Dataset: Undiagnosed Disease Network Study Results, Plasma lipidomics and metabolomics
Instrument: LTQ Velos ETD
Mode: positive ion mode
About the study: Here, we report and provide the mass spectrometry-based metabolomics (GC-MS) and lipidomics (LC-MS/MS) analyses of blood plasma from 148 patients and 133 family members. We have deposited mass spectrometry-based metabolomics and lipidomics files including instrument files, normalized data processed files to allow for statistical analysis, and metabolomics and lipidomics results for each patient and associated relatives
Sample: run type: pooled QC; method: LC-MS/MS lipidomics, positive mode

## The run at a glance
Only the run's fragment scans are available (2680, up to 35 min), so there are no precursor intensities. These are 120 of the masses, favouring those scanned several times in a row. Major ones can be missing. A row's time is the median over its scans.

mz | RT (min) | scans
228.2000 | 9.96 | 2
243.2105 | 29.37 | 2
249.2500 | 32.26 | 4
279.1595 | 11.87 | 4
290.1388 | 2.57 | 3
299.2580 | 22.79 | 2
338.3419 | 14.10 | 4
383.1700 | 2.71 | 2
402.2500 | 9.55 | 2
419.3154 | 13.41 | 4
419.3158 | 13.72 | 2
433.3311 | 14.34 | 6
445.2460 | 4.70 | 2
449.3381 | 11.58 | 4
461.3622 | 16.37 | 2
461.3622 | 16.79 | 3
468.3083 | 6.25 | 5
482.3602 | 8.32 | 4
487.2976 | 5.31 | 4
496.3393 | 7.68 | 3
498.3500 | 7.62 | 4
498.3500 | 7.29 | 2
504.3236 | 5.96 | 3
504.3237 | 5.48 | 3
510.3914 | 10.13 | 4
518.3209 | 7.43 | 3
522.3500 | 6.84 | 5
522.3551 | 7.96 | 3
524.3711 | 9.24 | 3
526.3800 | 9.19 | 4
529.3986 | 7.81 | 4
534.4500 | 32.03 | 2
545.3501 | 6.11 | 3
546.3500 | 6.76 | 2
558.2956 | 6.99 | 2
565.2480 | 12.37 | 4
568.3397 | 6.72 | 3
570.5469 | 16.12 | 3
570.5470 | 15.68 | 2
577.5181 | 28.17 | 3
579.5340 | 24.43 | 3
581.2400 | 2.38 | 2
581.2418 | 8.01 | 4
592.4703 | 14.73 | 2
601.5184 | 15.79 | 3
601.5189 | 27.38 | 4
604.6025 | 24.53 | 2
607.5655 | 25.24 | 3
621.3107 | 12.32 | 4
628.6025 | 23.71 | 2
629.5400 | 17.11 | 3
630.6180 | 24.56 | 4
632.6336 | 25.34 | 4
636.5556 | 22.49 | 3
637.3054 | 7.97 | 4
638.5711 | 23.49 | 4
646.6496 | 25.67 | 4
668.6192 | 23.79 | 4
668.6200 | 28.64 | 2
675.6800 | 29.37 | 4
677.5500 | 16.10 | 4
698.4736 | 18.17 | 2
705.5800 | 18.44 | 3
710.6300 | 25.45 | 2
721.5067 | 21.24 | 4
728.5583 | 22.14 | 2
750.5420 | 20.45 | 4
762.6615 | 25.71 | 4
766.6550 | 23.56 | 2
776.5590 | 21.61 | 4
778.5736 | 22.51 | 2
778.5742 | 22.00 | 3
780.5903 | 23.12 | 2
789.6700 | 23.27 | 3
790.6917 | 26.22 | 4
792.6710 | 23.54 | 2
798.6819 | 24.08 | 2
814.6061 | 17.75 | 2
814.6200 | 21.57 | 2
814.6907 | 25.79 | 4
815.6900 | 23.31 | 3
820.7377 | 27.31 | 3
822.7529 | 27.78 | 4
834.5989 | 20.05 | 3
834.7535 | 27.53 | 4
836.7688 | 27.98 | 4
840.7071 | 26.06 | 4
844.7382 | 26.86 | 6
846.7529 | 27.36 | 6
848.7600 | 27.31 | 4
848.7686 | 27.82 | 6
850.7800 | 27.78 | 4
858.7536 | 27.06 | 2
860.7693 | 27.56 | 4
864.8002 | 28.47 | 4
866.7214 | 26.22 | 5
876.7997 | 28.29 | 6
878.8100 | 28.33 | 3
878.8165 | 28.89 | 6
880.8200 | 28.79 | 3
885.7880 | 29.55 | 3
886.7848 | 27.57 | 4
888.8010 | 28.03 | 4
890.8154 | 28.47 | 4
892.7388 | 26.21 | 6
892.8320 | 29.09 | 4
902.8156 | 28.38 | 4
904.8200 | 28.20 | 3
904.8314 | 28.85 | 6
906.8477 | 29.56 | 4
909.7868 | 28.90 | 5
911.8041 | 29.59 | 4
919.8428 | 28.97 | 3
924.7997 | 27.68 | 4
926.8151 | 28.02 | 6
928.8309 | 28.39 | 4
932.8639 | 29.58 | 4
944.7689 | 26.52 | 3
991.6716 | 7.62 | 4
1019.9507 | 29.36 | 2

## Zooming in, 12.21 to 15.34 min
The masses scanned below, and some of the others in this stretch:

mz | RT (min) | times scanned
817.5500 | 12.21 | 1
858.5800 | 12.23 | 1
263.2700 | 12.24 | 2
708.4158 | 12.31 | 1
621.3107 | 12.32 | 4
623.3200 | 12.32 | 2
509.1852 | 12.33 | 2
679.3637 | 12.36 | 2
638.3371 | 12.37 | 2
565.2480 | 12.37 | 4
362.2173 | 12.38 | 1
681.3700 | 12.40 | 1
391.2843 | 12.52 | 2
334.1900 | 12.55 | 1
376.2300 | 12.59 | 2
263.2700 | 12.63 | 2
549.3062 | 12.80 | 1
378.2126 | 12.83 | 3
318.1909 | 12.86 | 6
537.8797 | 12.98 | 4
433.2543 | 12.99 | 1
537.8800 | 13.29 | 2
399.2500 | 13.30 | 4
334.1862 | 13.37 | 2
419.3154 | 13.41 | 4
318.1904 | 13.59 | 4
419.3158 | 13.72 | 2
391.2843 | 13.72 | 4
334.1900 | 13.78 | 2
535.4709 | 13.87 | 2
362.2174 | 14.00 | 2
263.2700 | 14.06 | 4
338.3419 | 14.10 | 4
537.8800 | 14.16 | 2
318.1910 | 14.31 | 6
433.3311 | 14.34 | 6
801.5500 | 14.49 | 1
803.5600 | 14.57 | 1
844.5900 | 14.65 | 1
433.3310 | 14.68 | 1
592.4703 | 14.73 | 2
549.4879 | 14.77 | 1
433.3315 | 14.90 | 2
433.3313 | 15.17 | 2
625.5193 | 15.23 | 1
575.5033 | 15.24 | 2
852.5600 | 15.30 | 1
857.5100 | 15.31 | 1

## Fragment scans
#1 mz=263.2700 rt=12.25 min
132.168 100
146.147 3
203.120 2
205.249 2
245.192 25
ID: Tentative composition C14H35N2O2+. A better scan would help confirm this. Much of the strong signal is not assigned to this ion.

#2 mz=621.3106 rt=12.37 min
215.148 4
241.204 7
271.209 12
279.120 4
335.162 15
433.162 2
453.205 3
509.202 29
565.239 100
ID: Composition C33H51O7P2+; not identified further. A better scan would help confirm this. Much of the strong signal is not assigned to this ion.

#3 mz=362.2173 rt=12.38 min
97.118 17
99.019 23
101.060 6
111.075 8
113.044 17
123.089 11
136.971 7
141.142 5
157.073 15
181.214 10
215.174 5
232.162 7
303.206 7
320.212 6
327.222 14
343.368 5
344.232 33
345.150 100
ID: Composition C17H32NO7+; not identified further. A better scan would help confirm this.

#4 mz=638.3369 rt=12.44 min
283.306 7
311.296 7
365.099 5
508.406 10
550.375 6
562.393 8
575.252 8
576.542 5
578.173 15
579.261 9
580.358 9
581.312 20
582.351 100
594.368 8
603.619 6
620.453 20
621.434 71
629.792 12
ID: Tentative composition C33H54NO7P2+. This ion alone may not settle the call.

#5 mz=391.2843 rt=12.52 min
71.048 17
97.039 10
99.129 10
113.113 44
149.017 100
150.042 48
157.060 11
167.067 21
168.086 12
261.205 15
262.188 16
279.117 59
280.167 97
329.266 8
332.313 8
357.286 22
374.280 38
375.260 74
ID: Tentative composition C24H39O4+. A better scan would help confirm this. Much of the strong signal is not assigned to this ion.

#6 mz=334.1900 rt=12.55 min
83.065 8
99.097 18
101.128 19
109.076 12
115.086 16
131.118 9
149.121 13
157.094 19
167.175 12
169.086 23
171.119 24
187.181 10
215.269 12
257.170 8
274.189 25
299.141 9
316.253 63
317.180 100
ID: Fragments with one fitting formula: 169.086 C9H13O3+, 131.118 C6H15N2O+, 115.086 C5H11N2O+, 109.076 C6H9N2+.

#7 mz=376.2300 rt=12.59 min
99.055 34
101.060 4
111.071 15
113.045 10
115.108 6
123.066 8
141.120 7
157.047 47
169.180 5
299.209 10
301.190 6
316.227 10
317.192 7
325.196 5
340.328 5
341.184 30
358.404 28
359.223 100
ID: Fragments with one fitting formula: 123.066 C5H7N4+, 99.055 C4H7N2O+.

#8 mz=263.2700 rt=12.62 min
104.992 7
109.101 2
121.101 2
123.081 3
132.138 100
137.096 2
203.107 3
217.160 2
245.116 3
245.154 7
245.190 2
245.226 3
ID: Tentative composition C14H35N2O2+. Estimated probability 0.74.
Peak assignments:
  m/z 132.138 C7H18NO+

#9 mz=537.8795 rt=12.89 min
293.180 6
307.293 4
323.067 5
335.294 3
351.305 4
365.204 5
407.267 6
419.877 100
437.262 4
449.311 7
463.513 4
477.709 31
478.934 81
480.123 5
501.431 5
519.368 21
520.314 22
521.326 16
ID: Reads as inorganic or metal-containing ion. A better scan would help confirm this. Estimated probability 0.78.

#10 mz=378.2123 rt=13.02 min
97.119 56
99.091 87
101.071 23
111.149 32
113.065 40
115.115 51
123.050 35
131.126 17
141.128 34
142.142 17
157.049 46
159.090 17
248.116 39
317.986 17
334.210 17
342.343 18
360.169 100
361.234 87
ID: Composition C17H32NO8+; not identified further. A better scan would help confirm this.

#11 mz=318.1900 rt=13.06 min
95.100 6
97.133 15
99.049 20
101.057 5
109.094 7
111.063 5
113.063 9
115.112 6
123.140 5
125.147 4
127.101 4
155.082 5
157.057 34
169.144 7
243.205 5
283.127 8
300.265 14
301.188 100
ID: Composition C15H28NO6+; not identified further. A better scan would help confirm this. Estimated probability 0.97.
Peak assignments:
  m/z 115.112 C7H15O+

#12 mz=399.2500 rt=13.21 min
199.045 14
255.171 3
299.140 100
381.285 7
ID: Composition C18H40O7P+; not identified further. A better scan would help confirm this. Much of the strong signal is not assigned to this ion.

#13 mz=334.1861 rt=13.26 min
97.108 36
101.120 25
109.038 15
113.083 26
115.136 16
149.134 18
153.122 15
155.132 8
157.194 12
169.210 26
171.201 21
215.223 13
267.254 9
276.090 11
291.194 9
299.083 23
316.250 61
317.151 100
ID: Tentative composition C15H28NO7+. A better scan would help confirm this. Much of the strong signal is not assigned to this ion.

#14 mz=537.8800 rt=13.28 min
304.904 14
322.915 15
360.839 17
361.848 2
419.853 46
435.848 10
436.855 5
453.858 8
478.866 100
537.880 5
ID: Reads as inorganic or metal-containing ion. Estimated probability 0.80.

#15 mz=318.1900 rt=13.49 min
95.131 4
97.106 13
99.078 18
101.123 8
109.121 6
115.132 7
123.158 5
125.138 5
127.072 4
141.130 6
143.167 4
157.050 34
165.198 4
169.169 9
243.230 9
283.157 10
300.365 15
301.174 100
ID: Composition C15H28NO6+; not identified further. A better scan would help confirm this. Much of the strong signal is not assigned to this ion.

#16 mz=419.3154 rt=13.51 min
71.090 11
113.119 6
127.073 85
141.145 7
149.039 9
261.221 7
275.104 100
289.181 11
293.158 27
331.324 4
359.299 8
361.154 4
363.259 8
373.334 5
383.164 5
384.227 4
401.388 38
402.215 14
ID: Tentative composition C26H43O4+. Much of the strong signal is not assigned to this ion.

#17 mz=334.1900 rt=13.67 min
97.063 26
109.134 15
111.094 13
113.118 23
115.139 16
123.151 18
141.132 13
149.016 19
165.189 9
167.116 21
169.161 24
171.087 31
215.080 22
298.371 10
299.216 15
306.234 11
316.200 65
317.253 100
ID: Fragments with one fitting formula: 171.087 C6H11N4O2+.

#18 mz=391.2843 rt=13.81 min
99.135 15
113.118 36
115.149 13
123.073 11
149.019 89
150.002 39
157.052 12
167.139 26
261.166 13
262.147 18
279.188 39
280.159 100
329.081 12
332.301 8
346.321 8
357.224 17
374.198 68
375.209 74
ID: Tentative composition C24H39O4+. Much of the strong signal is not assigned to this ion.

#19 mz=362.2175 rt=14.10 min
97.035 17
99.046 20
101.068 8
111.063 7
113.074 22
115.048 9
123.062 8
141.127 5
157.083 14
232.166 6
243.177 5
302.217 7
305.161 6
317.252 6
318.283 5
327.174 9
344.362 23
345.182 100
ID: Composition C17H32NO7+; not identified further. A better scan would help confirm this.

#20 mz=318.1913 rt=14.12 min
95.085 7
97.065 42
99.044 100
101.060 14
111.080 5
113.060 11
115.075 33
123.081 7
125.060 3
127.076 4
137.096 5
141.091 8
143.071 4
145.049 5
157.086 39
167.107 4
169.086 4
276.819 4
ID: C15H28NO6+; most likely C15H24O6 as [M+NH4]+. No structure assigned. Estimated probability 0.87.
Peak assignments:
  m/z 95.085 C7H11+
  m/z 97.065 C6H9O+
  m/z 99.044 C5H7O2+
  m/z 101.060 C5H9O2+
  m/z 111.080 C7H11O+
  m/z 113.060 C6H9O2+
  m/z 115.075 C6H11O2+
  m/z 123.081 C8H11O+
  m/z 127.076 C7H11O2+
  m/z 137.096 C9H13O+
  m/z 141.091 C8H13O2+
  m/z 145.049 C6H9O4+
  m/z 157.086 C8H13O3+
Chance of each structure for C15H24O6 [M+NH4]+:
  CC=COC1C(C2COC(C)(C)O2)OC2OC(C)(C)OC21 0.11
  other 0.89

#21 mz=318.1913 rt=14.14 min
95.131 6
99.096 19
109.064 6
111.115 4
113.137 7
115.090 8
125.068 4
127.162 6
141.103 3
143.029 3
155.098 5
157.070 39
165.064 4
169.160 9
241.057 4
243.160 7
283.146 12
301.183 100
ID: Composition C15H28NO6+; not identified further. A better scan would help confirm this. Much of the strong signal is not assigned to this ion.

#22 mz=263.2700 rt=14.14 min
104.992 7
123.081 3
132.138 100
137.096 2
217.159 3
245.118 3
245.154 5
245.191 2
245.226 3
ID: Tentative composition C14H35N2O2+. Estimated probability 0.74.
Peak assignments:
  m/z 132.138 C7H18NO+

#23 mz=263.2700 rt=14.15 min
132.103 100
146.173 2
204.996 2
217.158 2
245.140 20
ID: Tentative composition C14H35N2O2+. A better scan would help confirm this. Estimated probability 0.73.
Peak assignments:
  m/z 132.103 C6H14NO2+

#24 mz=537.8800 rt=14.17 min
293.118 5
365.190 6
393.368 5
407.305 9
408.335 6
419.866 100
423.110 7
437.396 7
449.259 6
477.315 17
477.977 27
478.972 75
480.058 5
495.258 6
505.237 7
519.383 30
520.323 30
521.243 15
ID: Reads as inorganic or metal-containing ion. A better scan would help confirm this. Estimated probability 0.77.

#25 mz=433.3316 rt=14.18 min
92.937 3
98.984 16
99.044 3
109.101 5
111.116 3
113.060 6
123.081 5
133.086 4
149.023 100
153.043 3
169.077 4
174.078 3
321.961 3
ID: Tentative composition C27H45O4+. Estimated probability 0.87.
Peak assignments:
  m/z 109.101 C8H13+
  m/z 113.060 C6H9O2+
  m/z 123.081 C8H11O+
  m/z 149.023 C8H5O3+

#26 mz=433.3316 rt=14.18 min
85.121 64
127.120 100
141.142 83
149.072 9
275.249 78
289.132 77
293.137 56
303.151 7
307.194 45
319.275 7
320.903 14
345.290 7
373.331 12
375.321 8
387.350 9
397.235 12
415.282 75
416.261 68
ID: Tentative composition C27H45O4+. A better scan would help confirm this. Much of the strong signal is not assigned to this ion.

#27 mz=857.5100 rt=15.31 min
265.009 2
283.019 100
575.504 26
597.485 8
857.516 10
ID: C43H79NaO13P+; most likely C43H79O13P as [M+Na]+. No structure assigned. Estimated probability 0.98. Likely class: Glycerophospholipids.
Peak assignments:
  m/z 283.019 C6H13NaO9P+
  m/z 575.504 C37H67O4+
  m/z 857.516 precursor

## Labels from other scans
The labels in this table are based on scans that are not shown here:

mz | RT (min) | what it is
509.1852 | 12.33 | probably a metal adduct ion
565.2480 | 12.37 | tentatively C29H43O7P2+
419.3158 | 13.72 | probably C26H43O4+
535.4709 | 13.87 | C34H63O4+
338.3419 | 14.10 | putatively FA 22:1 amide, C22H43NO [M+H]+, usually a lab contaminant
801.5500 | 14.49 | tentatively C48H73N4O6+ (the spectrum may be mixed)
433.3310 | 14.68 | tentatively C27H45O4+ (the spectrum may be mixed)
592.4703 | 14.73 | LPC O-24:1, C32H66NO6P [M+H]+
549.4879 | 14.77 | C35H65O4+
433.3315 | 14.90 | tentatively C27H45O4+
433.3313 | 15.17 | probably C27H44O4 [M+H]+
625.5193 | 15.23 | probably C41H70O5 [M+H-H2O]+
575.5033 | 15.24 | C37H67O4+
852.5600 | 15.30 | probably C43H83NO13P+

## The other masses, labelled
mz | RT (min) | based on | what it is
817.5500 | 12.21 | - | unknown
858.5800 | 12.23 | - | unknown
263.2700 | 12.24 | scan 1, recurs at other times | tentatively C14H35N2O2+ (the spectrum may be mixed) (perhaps background, or a peak's tail)
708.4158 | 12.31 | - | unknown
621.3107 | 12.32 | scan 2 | probably C33H51O7P2+ (the spectrum may be mixed)
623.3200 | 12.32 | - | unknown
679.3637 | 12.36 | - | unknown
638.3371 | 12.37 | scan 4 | tentatively C33H54NO7P2+
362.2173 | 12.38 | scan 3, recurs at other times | probably C17H32NO7+ (perhaps background, or a peak's tail)
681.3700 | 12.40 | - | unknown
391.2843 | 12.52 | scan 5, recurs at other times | tentatively C24H39O4+ (the spectrum may be mixed) (perhaps background, or a peak's tail)
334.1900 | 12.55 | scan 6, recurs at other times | unknown (perhaps background, or a peak's tail)
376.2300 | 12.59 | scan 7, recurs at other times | unknown (perhaps background, or a peak's tail)
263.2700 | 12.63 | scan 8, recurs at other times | tentatively C14H35N2O2+ (perhaps background, or a peak's tail)
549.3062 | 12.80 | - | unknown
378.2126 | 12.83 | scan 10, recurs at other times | probably C17H32NO8+ (perhaps background, or a peak's tail)
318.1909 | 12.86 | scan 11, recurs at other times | probably C15H28NO6+ (perhaps background, or a peak's tail)
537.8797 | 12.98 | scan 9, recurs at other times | probably an inorganic or metal-containing ion (perhaps background, or a peak's tail)
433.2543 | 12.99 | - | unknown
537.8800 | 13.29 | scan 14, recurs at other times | probably an inorganic or metal-containing ion (perhaps background, or a peak's tail)
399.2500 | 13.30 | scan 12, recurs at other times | probably C18H40O7P+ (the spectrum may be mixed) (perhaps background, or a peak's tail)
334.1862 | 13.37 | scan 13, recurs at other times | tentatively C15H28NO7+ (the spectrum may be mixed) (perhaps background, or a peak's tail)
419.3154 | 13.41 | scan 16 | tentatively C26H43O4+ (the spectrum may be mixed)
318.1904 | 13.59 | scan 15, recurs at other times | probably C15H28NO6+ (the spectrum may be mixed) (perhaps background, or a peak's tail)
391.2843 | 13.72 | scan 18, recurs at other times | tentatively C24H39O4+ (the spectrum may be mixed) (perhaps background, or a peak's tail)
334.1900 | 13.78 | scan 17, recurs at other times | unknown (perhaps background, or a peak's tail)
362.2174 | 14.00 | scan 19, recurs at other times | probably C17H32NO7+ (perhaps background, or a peak's tail)
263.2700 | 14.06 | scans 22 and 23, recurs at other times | tentatively C14H35N2O2+ (perhaps background, or a peak's tail)
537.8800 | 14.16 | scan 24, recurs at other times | probably an inorganic or metal-containing ion (perhaps background, or a peak's tail)
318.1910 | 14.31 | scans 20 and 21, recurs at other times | probably C15H24O6 [M+NH4]+ (perhaps background, or a peak's tail)
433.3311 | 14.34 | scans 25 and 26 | tentatively C27H45O4+
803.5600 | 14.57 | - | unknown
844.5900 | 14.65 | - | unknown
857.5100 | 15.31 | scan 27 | probably C43H79O13P [M+Na]+